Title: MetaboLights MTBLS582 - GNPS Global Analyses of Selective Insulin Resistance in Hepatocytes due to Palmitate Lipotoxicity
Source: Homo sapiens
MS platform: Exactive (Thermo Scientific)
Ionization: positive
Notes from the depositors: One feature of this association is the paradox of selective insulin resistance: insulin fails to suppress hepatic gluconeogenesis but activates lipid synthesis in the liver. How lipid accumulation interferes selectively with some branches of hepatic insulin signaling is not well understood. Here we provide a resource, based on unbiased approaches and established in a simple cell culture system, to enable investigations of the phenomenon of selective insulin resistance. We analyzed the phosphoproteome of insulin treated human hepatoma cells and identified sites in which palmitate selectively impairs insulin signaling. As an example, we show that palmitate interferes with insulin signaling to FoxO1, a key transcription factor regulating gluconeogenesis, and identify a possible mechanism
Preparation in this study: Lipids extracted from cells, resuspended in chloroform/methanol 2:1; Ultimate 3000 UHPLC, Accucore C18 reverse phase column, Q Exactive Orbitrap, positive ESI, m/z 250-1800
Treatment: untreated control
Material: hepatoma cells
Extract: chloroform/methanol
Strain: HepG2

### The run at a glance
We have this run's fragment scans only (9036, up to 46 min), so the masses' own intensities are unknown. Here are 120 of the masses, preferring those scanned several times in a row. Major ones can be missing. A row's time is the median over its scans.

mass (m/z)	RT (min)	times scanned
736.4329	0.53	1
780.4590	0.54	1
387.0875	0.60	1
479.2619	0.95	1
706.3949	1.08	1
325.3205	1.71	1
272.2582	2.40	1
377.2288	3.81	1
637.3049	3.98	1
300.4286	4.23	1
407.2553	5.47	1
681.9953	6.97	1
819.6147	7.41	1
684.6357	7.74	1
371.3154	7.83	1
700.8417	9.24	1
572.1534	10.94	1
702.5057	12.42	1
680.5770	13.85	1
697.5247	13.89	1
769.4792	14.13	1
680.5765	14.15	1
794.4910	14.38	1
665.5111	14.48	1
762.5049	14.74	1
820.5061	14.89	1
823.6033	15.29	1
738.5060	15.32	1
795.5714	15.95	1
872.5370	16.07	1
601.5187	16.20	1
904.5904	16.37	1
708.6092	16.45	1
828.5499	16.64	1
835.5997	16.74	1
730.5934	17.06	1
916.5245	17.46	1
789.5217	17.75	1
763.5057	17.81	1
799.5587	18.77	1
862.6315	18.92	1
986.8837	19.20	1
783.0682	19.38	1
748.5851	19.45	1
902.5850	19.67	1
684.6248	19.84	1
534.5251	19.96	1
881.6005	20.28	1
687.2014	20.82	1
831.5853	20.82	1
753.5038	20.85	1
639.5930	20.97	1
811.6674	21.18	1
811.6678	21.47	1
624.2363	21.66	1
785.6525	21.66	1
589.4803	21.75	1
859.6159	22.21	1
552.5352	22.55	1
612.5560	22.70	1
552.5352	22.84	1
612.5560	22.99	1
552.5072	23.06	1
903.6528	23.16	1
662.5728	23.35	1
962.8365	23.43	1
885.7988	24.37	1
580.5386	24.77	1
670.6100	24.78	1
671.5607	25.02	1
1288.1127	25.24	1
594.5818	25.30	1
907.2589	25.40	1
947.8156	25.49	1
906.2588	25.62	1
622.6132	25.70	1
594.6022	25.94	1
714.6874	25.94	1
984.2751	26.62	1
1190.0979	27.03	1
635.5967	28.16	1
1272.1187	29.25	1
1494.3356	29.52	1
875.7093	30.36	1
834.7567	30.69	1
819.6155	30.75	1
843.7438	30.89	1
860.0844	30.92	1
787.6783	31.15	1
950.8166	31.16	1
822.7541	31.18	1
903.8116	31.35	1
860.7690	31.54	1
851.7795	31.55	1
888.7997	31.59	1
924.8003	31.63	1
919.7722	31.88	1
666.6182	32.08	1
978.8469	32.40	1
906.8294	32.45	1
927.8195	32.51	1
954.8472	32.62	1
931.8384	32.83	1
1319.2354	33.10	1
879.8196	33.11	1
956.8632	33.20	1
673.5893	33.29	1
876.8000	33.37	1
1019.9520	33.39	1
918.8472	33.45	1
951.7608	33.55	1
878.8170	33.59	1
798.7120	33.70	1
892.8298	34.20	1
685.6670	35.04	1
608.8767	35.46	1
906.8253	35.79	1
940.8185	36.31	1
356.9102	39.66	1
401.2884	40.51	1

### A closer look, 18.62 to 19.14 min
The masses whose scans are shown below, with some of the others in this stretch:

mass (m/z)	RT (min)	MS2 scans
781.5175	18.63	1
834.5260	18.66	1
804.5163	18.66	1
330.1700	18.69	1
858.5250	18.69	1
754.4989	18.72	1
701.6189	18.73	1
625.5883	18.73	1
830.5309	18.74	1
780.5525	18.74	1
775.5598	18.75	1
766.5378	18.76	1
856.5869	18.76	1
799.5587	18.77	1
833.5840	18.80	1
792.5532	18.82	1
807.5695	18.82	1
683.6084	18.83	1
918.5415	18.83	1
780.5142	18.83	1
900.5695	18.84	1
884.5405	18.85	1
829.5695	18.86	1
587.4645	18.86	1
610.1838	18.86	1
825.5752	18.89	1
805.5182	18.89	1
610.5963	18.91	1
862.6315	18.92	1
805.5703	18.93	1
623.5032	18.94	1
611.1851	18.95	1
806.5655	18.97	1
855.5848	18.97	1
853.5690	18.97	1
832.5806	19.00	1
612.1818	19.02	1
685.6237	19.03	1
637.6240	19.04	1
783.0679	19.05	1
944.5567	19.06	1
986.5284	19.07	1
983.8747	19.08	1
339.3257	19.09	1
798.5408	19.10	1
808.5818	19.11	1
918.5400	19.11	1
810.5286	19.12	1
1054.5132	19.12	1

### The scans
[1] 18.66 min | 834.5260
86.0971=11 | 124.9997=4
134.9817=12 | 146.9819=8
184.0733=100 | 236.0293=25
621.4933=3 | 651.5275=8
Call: Ion formula probably C44H78NNaO10P+. Another ion of the same compound would help confirm this.
Annotated peaks: 236.0293: C5H12NNaO6P+; 146.9819: C2H5NaO4P+; 134.9817: CH5NaO4P+; 86.0971: C5H12N+

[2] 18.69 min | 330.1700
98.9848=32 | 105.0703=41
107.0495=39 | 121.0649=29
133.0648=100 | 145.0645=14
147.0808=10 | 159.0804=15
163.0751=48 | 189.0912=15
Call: [M+NH4]+ of C19H20O4; a weak lead is c1cc(OCC2CO2)ccc1Cc1ccc(OCC2CO2)cc1 or something close to it. Class: Benzene and substituted derivatives.
Ranked candidates for C19H20O4 [M+NH4]+: 15% c1cc(OCC2CO2)ccc1Cc1ccc(OCC2CO2)cc1; 12% c1ccc(OCC2CO2)c(Cc2ccccc2OCC2CO2)c1; 7% c1ccc(OCC2CO2)c(Cc2ccc(OCC3CO3)cc2)c1; 66% something else
Annotated peaks: 189.0912: C12H13O2+; 163.0751: C10H11O2+; 159.0804: C11H11O+; 147.0808: C10H11O+; 145.0645: C10H9O+; 133.0648: C9H9O+; 121.0649: C8H9O+; 107.0495: C7H7O+; 105.0703: C8H9+

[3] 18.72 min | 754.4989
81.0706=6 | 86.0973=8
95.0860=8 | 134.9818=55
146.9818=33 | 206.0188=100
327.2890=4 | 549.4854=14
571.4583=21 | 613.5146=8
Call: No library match. Formula: undetermined. Small ions: 95.0860 C7H11+, 86.0973 C5H12N+, 81.0706 C6H9+.

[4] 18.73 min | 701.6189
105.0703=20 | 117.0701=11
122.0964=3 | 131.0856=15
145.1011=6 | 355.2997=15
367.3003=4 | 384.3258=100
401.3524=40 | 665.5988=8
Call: Ion formula probably C44H81N2O4+. Class: Fatty Acyls.
Ranked candidates for C44H80N2O4 [M+H]+: 42% CCCCCCC(O)CCCCCCCCCCC(=O)NCc1cccc(CNC(=O)CCCCCCCCCCC(O)CCCCCC)c1; 58% something else
Annotated peaks: 665.5988: C44H77N2O2+ (loss of 2 H2O); 367.3003: C26H39O+; 145.1011: C11H13+; 131.0856: C10H11+; 117.0701: C9H9+; 105.0703: C8H9+

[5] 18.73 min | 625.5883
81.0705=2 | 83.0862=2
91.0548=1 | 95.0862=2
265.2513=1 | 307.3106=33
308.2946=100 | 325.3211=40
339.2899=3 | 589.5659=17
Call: Ion formula C38H77N2O4+; adduct and structure open.

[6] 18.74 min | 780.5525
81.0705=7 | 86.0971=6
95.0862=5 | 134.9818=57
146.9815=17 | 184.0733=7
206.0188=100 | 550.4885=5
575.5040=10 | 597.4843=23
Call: Likely formula C42H80NO8P ([M+Na]+, ion C42H80NNaO8P+). Class: Glycerophospholipids.
Annotated peaks: 206.0188: C4H10NNaO5P+; 146.9815: C2H5NaO4P+; 134.9818: CH5NaO4P+; 95.0862: C7H11+; 86.0971: C5H12N+; 81.0705: C6H9+

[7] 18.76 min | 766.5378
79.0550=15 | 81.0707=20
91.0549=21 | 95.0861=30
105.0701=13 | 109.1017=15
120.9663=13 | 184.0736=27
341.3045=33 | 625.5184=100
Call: Ion formula C43H77NO8P+; adduct and structure open. Class: Glycerophospholipids.
Annotated peaks: 184.0736: C5H15NO4P+; 109.1017: C8H13+; 105.0701: C8H9+; 95.0861: C7H11+; 91.0549: C7H7+; 81.0707: C6H9+; 79.0550: C6H7+

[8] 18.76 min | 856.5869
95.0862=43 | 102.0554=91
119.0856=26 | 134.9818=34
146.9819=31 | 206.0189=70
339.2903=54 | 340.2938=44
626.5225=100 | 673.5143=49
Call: Tentatively the lipid PS 40:5 (C46H80NO10P, [M+NH4]+). What was isolated is the M+1 isotope of that ion.

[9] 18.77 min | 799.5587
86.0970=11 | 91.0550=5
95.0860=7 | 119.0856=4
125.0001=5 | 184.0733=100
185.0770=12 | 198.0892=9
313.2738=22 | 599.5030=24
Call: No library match. Formula: undetermined. Small ions: 95.0860 C7H11+, 86.0970 C5H12N+.

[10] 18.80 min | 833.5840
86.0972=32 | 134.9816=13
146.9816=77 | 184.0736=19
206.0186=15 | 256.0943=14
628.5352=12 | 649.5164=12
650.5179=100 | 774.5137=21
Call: Tentatively the lipid PC 38:4 (C46H84NO8P, [M+Na]+). What was isolated is the M+1 isotope of that ion.

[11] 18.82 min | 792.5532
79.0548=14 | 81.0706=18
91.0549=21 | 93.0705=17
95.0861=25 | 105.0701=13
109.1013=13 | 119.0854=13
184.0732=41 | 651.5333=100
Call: Ion formula C45H79NO8P+; adduct and structure open. Class: Glycerophospholipids.
Annotated peaks: 184.0732: C5H15NO4P+; 119.0854: C9H11+; 109.1013: C8H13+; 105.0701: C8H9+; 95.0861: C7H11+; 93.0705: C7H9+; 91.0549: C7H7+; 81.0706: C6H9+; 79.0548: C6H7+

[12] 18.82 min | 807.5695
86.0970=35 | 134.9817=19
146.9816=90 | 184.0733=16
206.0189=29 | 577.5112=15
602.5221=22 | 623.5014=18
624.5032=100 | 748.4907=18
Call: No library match. Formula: undetermined. Small ions: 86.0970 C5H12N+.

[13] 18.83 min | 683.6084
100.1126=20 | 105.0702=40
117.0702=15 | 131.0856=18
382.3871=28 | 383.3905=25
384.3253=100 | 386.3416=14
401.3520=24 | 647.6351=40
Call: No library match. Formula: undetermined. Losses from the precursor: HCl to 647.6351. Small ions: 131.0856 C10H11+, 117.0702 C9H9+, 105.0702 C8H9+, 100.1126 C6H14N+.

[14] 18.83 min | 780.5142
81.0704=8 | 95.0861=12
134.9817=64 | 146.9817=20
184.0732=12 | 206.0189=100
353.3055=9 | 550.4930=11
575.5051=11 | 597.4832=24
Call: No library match. Formula: undetermined. Small ions: 95.0861 C7H11+, 81.0704 C6H9+.

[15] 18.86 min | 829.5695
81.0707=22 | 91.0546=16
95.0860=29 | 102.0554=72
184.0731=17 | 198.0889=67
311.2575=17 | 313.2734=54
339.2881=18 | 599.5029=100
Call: Tentatively the lipid PS 38:4 (C44H78NO10P, [M+NH4]+).
Annotated peaks: 599.5029: C34H67N2O6+; 198.0889: C6H17NO4P+; 184.0731: C5H15NO4P+; 102.0554: C4H8NO2+; 95.0860: C7H11+; 91.0546: C7H7+; 81.0707: C6H9+

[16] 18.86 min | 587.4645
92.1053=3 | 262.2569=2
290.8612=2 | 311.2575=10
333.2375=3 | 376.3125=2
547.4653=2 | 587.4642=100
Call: Ion formula probably C35H64NaO5+.

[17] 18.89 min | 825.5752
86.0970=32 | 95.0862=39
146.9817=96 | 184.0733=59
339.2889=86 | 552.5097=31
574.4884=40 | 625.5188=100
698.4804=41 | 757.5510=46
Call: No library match. Formula: undetermined. Small ions: 95.0862 C7H11+, 86.0970 C5H12N+.

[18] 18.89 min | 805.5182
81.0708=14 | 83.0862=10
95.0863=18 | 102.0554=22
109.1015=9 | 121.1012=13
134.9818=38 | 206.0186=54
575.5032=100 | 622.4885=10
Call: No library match. Formula: undetermined. Small ions: 121.1012 C9H13+, 109.1015 C8H13+, 102.0554 C4H8NO2+, 95.0863 C7H11+, 83.0862 C6H11+.

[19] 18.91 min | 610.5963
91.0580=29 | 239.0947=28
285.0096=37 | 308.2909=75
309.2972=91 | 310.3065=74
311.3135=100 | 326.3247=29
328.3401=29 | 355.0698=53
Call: Ion formula C38H77N2O3+; adduct and structure open. What was isolated is the M+1 isotope of that ion.

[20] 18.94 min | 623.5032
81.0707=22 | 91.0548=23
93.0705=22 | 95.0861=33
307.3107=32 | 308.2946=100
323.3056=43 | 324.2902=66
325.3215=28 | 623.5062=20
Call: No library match. Formula: undetermined. Small ions: 95.0861 C7H11+, 93.0705 C7H9+, 91.0548 C7H7+. Possible markers: 91.0548 (benzyl or tropylium).

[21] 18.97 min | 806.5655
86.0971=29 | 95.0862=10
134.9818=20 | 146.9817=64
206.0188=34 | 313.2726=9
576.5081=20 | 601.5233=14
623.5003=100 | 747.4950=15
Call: Ion formula probably C44H82NNaO8P+. Class: Glycerophospholipids.
Annotated peaks: 747.4950: C41H73NaO8P+ (loss of C3H9N); 206.0188: C4H10NNaO5P+; 146.9817: C2H5NaO4P+; 134.9818: CH5NaO4P+; 95.0862: C7H11+; 86.0971: C5H12N+

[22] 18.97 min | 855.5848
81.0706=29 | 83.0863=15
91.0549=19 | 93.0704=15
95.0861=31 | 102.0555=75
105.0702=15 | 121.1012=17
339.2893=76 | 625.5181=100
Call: Probably PS 40:5, C46H80NO10P, as [M+NH4]+.
Annotated peaks: 121.1012: C9H13+; 105.0702: C8H9+; 102.0555: C4H8NO2+; 95.0861: C7H11+; 93.0704: C7H9+; 91.0549: C7H7+; 83.0863: C6H11+; 81.0706: C6H9+

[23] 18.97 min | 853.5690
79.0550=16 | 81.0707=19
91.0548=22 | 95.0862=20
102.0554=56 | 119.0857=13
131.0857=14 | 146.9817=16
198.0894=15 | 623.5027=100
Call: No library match. Formula: undetermined. Small ions: 131.0857 C10H11+, 119.0857 C9H11+, 102.0554 C4H8NO2+, 95.0862 C7H11+, 91.0548 C7H7+, 81.0707 C6H9+, 79.0550 C6H7+. Possible markers: 91.0548 (benzyl or tropylium).

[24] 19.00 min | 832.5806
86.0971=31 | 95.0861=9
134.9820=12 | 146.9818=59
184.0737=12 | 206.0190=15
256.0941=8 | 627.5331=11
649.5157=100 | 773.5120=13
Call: Ion formula C46H84NNaO8P+; adduct and structure open. Class: Glycerophospholipids.
Annotated peaks: 773.5120: C43H75NaO8P+ (loss of C3H9N); 627.5331: C39H72NaO4+; 206.0190: C4H10NNaO5P+; 146.9818: C2H5NaO4P+; 134.9820: CH5NaO4P+; 95.0861: C7H11+; 86.0971: C5H12N+

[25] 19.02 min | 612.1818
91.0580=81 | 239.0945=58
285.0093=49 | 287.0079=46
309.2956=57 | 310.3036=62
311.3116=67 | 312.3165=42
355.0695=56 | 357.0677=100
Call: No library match. Formula: undetermined.

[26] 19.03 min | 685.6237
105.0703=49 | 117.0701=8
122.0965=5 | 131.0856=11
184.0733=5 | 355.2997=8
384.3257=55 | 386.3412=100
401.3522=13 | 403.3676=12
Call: Ion formula probably C44H81N2O3+.

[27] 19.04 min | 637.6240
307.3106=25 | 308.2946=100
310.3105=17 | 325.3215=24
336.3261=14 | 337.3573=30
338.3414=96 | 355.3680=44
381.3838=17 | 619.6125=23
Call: Likely formula C40H80N2O3 ([M+H]+, ion C40H81N2O3+).

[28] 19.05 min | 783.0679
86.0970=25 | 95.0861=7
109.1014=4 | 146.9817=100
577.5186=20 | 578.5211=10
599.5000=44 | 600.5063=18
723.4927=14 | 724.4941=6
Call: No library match. Formula: undetermined. Small ions: 95.0861 C7H11+, 86.0970 C5H12N+. Possible markers: 86.0970 (leucine or isoleucine immonium).

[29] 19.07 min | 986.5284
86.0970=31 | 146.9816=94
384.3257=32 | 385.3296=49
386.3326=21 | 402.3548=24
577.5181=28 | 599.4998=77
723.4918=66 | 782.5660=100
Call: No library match. Formula: undetermined. Small ions: 86.0970 C5H12N+. Possible markers: 86.0970 (leucine or isoleucine immonium).

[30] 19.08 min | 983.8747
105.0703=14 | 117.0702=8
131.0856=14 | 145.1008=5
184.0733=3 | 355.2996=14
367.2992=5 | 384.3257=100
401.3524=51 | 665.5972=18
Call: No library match. Formula: undetermined. Small ions: 131.0856 C10H11+, 117.0702 C9H9+, 105.0703 C8H9+.

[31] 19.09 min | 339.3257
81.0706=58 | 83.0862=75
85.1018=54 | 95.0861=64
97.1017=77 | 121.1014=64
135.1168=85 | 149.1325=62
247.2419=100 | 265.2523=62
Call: Ion formula C22H43O2+; adduct and structure open. Class: Fatty Acyls.
Annotated peaks: 149.1325: C11H17+; 135.1168: C10H15+; 121.1014: C9H13+; 97.1017: C7H13+; 95.0861: C7H11+; 85.1018: C6H13+; 83.0862: C6H11+; 81.0706: C6H9+

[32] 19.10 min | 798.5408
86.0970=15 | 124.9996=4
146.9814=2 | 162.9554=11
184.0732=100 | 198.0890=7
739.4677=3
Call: Likely formula C42H82NO8P ([M+K]+, ion C42H82KNO8P+). Class: Glycerophospholipids. A better scan would help confirm this.
Annotated peaks: 162.9554: C2H5KO4P+; 86.0970: C5H12N+

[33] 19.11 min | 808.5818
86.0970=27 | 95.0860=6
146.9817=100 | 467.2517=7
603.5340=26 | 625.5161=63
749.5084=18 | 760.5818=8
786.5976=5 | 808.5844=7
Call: Likely formula C44H84NO8P ([M+Na]+, ion C44H84NNaO8P+). Class: Glycerophospholipids.
Annotated peaks: 808.5844: C44H84NNaO8P+ precursor; 603.5340: C37H72NaO4+; 146.9817: C2H5NaO4P+; 95.0860: C7H11+; 86.0970: C5H12N+

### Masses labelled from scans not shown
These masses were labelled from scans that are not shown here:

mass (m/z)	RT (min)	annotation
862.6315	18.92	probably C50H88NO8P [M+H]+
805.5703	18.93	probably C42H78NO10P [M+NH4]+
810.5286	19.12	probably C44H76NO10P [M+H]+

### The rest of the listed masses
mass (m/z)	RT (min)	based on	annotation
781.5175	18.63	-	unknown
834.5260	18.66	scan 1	tentatively C44H78NNaO10P+
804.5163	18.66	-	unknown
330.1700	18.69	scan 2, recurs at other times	tentatively c1cc(OCC2CO2)ccc1Cc1ccc(OCC2CO2)cc1 or an isomer, C19H20O4 [M+NH4]+, usually a lab contaminant (perhaps background, or a peak's tail)
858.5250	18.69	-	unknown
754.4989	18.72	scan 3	unknown
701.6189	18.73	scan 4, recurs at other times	tentatively C44H81N2O4+ (perhaps background, or a peak's tail)
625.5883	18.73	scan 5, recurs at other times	probably C38H77N2O4+ (perhaps background, or a peak's tail)
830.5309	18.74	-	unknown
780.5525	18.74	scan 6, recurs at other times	probably C42H80NO8P [M+Na]+ (perhaps background, or a peak's tail)
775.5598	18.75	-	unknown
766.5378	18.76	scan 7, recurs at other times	C43H77NO8P+ (perhaps background, or a peak's tail)
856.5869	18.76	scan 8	perhaps an isotope peak of C46H84N2O10P+
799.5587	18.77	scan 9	unknown
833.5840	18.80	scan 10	perhaps an isotope peak of C46H84NNaO8P+
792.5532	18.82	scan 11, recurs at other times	C45H79NO8P+ (perhaps background, or a peak's tail)
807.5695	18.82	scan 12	unknown
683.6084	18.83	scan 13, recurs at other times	unknown (perhaps background, or a peak's tail)
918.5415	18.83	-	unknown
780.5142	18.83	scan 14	unknown
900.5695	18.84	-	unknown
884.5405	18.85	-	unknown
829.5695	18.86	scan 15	tentatively PS 38:4, C44H78NO10P [M+NH4]+
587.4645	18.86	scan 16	tentatively C35H64NaO5+
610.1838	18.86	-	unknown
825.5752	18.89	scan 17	unknown
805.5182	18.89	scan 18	unknown
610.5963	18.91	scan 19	perhaps an isotope peak of C38H77N2O3+
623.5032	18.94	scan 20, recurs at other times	unknown (perhaps background, or a peak's tail)
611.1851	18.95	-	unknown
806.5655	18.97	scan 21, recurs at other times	tentatively C44H82NNaO8P+ (perhaps background, or a peak's tail)
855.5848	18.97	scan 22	likely PS 40:5, C46H80NO10P [M+NH4]+
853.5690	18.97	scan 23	unknown
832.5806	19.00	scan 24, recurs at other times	C46H84NNaO8P+ (perhaps background, or a peak's tail)
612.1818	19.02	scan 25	unknown
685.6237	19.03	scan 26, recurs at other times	tentatively C44H81N2O3+ (perhaps background, or a peak's tail)
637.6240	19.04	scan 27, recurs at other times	probably C40H80N2O3 [M+H]+ (perhaps background, or a peak's tail)
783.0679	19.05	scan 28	unknown
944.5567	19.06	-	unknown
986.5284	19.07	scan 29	unknown
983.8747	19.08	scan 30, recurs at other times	unknown (perhaps background, or a peak's tail)
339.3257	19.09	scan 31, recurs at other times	C22H43O2+ (perhaps background, or a peak's tail)
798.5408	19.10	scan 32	probably C42H82NO8P [M+K]+
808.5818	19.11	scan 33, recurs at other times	probably C44H84NO8P [M+Na]+ (perhaps background, or a peak's tail)
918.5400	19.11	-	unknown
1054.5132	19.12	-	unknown